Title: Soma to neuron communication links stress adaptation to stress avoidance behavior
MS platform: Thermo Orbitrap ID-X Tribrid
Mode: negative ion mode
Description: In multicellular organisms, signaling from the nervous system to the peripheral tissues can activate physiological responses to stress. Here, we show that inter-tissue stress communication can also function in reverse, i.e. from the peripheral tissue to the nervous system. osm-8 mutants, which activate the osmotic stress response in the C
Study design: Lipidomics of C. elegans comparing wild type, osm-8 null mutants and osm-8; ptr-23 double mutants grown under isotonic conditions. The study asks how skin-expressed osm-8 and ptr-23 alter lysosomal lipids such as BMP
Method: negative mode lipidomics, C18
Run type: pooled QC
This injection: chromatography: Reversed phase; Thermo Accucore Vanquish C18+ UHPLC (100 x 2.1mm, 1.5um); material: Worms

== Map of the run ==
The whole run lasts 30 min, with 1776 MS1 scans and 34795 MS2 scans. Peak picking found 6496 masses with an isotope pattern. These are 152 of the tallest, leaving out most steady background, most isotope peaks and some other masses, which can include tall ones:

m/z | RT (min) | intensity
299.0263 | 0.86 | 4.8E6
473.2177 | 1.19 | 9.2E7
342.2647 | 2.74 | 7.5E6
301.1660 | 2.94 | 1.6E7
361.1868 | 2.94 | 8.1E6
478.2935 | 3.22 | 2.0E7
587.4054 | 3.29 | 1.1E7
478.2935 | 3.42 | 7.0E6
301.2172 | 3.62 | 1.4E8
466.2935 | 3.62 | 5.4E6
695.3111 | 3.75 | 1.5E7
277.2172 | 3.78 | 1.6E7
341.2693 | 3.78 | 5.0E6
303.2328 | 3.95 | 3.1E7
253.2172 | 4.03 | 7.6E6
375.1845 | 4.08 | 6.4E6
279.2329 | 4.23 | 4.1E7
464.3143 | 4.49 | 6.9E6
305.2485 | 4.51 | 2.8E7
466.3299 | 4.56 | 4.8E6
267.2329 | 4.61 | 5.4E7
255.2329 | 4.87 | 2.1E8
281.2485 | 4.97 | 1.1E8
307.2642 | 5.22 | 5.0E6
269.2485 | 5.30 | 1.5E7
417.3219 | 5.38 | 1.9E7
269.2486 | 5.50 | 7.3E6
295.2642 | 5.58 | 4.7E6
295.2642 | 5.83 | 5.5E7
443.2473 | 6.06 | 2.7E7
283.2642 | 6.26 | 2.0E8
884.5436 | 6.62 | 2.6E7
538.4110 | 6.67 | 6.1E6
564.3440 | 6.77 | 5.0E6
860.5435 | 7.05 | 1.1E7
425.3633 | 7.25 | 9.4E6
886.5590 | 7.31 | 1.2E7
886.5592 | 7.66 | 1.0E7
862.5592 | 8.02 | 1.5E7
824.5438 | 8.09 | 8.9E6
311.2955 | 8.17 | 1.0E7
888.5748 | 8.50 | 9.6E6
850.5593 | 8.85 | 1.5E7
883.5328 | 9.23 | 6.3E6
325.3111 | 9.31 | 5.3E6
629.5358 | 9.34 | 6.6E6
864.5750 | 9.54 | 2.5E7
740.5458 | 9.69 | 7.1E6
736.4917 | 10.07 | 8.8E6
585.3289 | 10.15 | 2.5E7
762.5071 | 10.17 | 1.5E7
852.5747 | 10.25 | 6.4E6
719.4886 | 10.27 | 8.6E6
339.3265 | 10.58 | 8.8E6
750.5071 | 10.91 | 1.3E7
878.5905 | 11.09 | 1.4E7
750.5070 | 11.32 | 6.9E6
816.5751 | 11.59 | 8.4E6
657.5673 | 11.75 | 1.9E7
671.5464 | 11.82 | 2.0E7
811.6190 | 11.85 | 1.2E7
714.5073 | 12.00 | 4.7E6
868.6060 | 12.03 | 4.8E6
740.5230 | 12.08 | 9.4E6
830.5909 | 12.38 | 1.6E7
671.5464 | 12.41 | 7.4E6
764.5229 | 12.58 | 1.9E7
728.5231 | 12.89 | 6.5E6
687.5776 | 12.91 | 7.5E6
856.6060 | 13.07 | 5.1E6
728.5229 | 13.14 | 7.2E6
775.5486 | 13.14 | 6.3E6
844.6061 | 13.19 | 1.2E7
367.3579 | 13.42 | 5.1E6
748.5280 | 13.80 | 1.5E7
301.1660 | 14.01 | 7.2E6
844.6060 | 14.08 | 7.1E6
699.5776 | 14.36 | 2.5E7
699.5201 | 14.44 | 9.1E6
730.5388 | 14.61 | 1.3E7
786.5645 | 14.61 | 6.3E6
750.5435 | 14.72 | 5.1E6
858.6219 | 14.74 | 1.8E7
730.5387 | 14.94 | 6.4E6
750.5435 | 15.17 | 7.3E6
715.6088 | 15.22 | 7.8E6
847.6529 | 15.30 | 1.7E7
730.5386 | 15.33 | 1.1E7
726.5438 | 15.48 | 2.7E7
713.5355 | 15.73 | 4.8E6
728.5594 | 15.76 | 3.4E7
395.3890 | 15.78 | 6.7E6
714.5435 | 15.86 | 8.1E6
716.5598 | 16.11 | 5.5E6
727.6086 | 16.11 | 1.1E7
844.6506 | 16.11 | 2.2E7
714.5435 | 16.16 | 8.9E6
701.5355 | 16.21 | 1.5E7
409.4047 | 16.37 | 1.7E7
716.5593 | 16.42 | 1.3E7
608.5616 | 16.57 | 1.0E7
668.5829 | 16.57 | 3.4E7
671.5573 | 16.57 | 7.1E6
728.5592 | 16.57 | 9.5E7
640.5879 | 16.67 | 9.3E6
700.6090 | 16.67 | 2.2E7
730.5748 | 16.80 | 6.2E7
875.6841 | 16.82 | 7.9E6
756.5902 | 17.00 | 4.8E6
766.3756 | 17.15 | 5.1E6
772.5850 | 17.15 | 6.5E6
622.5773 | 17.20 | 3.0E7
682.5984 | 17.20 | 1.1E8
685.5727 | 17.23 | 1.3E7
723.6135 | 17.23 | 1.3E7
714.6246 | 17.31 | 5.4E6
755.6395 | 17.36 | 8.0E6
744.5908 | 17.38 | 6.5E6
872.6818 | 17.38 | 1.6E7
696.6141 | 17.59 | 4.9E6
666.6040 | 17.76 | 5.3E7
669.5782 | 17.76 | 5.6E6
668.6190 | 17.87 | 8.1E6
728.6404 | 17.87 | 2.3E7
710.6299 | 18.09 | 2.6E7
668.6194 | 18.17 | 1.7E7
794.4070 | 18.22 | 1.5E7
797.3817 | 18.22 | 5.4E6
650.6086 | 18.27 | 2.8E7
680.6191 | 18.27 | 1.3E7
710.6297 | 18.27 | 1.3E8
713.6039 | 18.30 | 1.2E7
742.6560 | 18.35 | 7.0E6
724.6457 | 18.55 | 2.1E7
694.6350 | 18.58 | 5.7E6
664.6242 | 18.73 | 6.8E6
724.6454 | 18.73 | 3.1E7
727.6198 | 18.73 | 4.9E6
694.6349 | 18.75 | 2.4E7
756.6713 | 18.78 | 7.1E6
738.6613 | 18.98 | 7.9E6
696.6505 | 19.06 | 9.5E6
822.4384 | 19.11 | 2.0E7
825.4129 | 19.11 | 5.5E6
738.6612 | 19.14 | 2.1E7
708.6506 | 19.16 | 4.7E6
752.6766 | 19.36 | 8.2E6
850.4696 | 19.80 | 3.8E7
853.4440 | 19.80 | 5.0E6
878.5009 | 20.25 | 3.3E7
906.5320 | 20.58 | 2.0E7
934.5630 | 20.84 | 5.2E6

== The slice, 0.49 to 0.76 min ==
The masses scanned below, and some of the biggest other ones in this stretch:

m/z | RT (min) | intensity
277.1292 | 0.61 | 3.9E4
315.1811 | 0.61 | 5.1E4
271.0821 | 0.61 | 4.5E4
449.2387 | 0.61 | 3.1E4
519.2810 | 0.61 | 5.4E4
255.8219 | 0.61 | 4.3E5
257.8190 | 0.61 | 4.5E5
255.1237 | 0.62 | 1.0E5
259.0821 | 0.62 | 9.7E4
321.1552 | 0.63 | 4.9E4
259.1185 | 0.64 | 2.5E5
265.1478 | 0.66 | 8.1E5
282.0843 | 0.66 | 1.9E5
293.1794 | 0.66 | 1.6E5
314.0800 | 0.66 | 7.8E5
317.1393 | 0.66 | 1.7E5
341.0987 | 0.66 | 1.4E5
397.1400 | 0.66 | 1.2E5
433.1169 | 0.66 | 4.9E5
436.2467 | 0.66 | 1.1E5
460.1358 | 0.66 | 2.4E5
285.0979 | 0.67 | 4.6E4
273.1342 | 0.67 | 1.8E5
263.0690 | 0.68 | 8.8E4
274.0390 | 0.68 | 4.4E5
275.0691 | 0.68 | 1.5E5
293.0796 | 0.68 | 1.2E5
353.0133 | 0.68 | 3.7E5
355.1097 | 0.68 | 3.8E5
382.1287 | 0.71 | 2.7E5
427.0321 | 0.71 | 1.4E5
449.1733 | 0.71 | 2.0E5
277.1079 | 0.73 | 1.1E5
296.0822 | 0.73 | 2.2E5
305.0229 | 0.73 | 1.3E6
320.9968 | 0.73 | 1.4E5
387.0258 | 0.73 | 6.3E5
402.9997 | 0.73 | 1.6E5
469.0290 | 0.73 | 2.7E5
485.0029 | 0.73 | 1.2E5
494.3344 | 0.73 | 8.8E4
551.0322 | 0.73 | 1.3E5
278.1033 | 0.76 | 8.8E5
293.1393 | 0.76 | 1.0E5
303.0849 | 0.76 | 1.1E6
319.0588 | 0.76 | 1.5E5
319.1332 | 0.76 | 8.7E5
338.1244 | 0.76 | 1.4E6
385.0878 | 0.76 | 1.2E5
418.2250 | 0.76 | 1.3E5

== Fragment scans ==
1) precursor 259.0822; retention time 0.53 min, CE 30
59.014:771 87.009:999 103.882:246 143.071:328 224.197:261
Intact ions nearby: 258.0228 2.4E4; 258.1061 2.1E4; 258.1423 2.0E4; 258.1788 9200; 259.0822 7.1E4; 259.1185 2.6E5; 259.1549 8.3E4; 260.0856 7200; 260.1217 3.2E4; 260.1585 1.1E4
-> Composition C11H15O7-; not identified further. (p = 0.96).
Ranked candidates for C11H16O7 [M-H]-: CC(=O)C1(O)OC(C)C(O)(C(C)=O)C1(O)C(C)=O (0.09); CC(=O)OC1C(C)OC(O)(C(C)=O)C1(O)C(C)=O (0.06); CC(=O)OC1OC2OC(C)(C)OC2C1OC(C)=O (0.03); none of these (0.82)
Fragment ions: 143.071: C7H11O3-; 87.009: C3H3O3-; 59.014: C2H3O2-

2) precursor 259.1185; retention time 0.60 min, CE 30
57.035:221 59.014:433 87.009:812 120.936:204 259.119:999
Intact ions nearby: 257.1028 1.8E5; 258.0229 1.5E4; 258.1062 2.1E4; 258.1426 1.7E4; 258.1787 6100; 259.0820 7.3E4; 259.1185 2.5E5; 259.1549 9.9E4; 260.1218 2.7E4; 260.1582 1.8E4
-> Composition C12H19O6-; not identified further. (p = 0.99).
Fragment ions: 259.119: C12H19O6- (precursor); 87.009: C3H3O3-; 59.014: C2H3O2-; 57.035: C3H5O-

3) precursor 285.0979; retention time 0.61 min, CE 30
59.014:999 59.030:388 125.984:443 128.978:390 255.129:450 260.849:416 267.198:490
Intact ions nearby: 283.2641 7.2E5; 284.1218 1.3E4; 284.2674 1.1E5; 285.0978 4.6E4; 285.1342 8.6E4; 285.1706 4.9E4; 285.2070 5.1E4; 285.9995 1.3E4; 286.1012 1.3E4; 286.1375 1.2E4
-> Best ion formula, uncertain: C13H17O7-. This scan alone may not settle the call. The spectrum may be mixed.

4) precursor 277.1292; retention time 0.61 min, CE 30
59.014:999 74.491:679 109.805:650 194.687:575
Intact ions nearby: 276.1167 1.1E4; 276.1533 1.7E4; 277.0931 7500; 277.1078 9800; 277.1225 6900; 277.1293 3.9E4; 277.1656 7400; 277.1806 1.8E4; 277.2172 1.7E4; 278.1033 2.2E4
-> Composition C12H21O7-; not identified further. This scan alone may not settle the call. The spectrum may be mixed.

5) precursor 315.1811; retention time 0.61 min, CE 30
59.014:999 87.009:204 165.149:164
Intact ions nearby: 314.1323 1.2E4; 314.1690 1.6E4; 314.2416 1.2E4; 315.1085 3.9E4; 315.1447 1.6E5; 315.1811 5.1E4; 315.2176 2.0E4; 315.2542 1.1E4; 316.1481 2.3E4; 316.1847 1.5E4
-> Composition C16H27O6-; not identified further. (p = 0.93).
Fragment ions: 87.009: C3H3O3-; 59.014: C2H3O2-

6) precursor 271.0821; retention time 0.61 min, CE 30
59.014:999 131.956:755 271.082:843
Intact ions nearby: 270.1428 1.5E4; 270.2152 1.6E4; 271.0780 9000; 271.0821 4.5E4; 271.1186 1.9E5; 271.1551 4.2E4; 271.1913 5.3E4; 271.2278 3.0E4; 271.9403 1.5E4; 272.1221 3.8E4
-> Composition C12H15O7-; not identified further. This scan alone may not settle the call. (p = 0.92) The spectrum may be mixed.
Fragment ions: 271.082: C12H15O7- (precursor); 59.014: C2H3O2-

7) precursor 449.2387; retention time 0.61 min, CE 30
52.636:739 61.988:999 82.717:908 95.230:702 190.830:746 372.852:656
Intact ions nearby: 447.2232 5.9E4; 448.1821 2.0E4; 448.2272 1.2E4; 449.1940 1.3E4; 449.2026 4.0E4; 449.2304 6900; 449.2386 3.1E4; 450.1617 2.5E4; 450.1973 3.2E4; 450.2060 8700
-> Best ion formula, uncertain: C21H37O10-. Another ion of the same compound would help confirm this. Some main peaks are unassigned, so the spectrum may be mixed. The spectrum may be mixed.

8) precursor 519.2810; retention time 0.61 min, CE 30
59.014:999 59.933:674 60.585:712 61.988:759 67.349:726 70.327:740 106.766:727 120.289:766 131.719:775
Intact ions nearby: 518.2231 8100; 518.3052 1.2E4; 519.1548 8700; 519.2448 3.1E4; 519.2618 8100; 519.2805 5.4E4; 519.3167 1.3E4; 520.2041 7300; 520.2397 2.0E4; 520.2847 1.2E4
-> Best ion formula, uncertain: C25H43O11-. Another ion of the same compound would help confirm this. Some main peaks are unassigned, so the spectrum may be mixed. The spectrum may be mixed.

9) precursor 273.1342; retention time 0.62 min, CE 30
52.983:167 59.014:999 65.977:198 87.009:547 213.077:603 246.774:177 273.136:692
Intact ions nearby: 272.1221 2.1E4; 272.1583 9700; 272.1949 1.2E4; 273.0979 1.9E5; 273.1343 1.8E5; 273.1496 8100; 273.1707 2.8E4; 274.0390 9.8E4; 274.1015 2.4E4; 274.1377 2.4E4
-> Composition C13H21O6-; not identified further. (p = 0.99).
Fragment ions: 273.136: C13H21O6- (precursor); 213.077: C10H13O5- (C3H8O lost); 87.009: C3H3O3-; 59.014: C2H3O2-

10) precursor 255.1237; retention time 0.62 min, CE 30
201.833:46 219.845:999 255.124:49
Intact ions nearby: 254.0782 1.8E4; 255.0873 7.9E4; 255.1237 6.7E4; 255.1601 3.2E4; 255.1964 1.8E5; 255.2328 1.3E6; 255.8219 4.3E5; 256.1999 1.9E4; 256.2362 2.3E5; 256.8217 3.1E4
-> Best ion formula, uncertain: C13H19O5-. This scan alone may not settle the call. The spectrum may be mixed.

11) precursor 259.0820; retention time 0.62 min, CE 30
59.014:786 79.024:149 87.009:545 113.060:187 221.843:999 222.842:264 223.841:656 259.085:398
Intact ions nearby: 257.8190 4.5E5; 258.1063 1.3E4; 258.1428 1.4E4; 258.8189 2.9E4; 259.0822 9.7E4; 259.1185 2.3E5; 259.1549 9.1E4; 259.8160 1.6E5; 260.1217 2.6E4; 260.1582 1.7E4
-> Composition C11H15O7-; not identified further. This scan alone may not settle the call. The spectrum may be mixed.

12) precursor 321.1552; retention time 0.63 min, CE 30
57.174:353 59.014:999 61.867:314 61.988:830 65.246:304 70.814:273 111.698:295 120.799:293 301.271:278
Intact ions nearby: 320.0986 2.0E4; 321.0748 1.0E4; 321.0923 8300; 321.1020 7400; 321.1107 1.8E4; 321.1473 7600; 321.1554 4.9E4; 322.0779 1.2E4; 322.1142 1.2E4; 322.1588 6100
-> Best ion formula, uncertain: C14H25O8-. Some main peaks are unassigned, so the spectrum may be mixed. The spectrum may be mixed.

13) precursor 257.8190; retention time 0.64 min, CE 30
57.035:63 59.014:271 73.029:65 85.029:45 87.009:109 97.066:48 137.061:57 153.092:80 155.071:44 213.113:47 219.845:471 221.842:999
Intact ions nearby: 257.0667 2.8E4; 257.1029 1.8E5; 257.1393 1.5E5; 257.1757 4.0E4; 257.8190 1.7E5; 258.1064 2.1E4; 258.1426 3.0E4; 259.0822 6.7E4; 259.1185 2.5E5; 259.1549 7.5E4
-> Reads as inorganic or metal-containing ion. This scan alone may not settle the call. (p = 0.78) The spectrum may be mixed.

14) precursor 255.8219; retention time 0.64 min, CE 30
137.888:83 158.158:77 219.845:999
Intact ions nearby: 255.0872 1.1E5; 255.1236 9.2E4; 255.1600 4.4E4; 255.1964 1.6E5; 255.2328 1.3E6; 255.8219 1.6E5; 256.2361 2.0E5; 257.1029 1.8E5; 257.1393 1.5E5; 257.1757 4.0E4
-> Reads as inorganic or metal-containing ion. This scan alone may not settle the call. (p = 0.78) The spectrum may be mixed.

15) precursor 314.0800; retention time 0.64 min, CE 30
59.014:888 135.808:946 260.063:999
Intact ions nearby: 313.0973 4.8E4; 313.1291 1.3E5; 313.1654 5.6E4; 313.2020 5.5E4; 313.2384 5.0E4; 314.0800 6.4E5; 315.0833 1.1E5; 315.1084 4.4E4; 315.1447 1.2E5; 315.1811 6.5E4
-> Best ion formula, uncertain: C14H17ClNO5-. Another ion of the same compound would help confirm this. Some main peaks are unassigned, so the spectrum may be mixed.

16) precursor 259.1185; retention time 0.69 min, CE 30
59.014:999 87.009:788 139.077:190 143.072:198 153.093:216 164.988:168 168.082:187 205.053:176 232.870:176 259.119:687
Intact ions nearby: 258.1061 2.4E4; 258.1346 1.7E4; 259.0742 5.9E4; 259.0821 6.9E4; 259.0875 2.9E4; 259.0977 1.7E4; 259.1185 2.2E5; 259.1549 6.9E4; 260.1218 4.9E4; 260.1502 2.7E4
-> Composition C12H19O6-; not identified further. This scan alone may not settle the call. (p = 0.97) The spectrum may be mixed.
Fragment ions: 259.119: C12H19O6- (precursor); 153.093: C9H13O2-; 143.072: C7H11O3-; 139.077: C8H11O2-; 87.009: C3H3O3-; 59.014: C2H3O2-

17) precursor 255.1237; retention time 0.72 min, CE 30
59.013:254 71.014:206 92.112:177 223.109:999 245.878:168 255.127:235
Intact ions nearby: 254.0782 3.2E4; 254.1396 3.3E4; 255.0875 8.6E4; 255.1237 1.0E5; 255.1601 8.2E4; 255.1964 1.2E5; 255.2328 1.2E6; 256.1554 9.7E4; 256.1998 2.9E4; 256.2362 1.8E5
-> Best ion formula, uncertain: C13H19O5-. This scan alone may not settle the call. The spectrum may be mixed.

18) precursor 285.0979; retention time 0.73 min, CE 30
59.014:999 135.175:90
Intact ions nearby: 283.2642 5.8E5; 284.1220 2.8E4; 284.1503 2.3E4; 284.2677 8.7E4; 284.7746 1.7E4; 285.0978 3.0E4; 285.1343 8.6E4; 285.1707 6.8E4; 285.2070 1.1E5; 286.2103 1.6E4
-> Composition C13H17O7-; not identified further. This scan alone may not settle the call. (p = 0.90) The spectrum may be mixed.
Fragment ions: 59.014: C2H3O2-

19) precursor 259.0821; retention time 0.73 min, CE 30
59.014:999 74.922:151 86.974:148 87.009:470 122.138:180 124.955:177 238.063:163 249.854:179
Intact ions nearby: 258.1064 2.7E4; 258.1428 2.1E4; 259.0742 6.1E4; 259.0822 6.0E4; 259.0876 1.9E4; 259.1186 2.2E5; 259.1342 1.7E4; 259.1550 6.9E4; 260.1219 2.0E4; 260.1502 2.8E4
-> Best ion formula, uncertain: C11H15O7-. (p = 0.59) The spectrum may be mixed.
Ranked candidates for C11H16O7 [M-H]-: CC(=O)OC1C(C)OC(O)(C(C)=O)C1(O)C(C)=O (0.08); CC(=O)C1(O)OC(C)C(O)(C(C)=O)C1(O)C(C)=O (0.04); none of these (0.88)
Fragment ions: 87.009: C3H3O3-; 59.014: C2H3O2-

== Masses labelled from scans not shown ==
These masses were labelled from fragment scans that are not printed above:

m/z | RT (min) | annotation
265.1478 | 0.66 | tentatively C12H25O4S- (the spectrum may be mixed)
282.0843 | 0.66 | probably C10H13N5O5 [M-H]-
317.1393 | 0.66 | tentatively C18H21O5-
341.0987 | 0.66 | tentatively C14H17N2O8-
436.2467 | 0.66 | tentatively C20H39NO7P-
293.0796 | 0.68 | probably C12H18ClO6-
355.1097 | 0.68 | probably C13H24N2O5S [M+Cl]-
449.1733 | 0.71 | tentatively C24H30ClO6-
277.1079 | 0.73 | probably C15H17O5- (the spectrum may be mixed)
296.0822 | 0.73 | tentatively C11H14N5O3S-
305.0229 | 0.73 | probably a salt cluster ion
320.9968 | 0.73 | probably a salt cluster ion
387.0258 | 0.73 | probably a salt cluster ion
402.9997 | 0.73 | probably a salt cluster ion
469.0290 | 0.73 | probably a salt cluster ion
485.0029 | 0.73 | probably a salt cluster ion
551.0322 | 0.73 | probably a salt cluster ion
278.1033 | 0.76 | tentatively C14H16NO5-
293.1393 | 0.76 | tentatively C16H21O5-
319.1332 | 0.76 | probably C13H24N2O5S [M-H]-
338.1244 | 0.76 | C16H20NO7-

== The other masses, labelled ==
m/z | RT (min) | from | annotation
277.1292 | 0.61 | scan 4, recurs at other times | probably C12H21O7- (the spectrum may be mixed) (perhaps background, or a peak's tail)
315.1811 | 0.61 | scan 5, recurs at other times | C16H27O6- (perhaps background, or a peak's tail)
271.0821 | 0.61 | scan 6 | probably C12H15O7- (the spectrum may be mixed)
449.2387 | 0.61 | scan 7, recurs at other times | tentatively C21H37O10- (the spectrum may be mixed) (perhaps background, or a peak's tail)
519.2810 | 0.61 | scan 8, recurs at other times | tentatively C25H43O11- (the spectrum may be mixed) (perhaps background, or a peak's tail)
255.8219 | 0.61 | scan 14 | probably an inorganic or metal-containing ion
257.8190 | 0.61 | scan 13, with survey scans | probably an isotope peak of 255.8219
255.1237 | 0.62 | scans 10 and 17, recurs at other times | tentatively C13H19O5- (the spectrum may be mixed) (perhaps background, or a peak's tail)
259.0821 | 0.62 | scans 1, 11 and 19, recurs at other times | C11H15O7- (perhaps background, or a peak's tail)
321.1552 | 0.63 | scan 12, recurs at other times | tentatively C14H25O8- (the spectrum may be mixed) (perhaps background, or a peak's tail)
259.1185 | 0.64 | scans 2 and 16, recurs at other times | C12H19O6- (perhaps background, or a peak's tail)
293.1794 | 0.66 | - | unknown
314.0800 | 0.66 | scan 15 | tentatively C14H17ClNO5- (the spectrum may be mixed)
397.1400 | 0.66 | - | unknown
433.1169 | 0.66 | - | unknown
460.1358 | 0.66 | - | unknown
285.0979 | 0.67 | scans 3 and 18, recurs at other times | tentatively C13H17O7- (the spectrum may be mixed) (perhaps background, or a peak's tail)
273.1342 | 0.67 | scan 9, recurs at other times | C13H21O6- (perhaps background, or a peak's tail)
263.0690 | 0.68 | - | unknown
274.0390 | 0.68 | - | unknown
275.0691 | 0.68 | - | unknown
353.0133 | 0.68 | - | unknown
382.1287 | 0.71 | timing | probably [M+NO3]- of the molecule that gives 355.1097 (C13H24N2O5S)
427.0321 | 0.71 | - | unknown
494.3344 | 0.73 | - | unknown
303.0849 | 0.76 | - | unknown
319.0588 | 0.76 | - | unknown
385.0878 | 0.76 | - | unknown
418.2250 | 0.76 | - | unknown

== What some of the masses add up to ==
- At 0.68 min, 2 masses probably come from one molecule, C13H24N2O5S: 355.1097 [M+Cl]- and 382.1287 [M+NO3]-.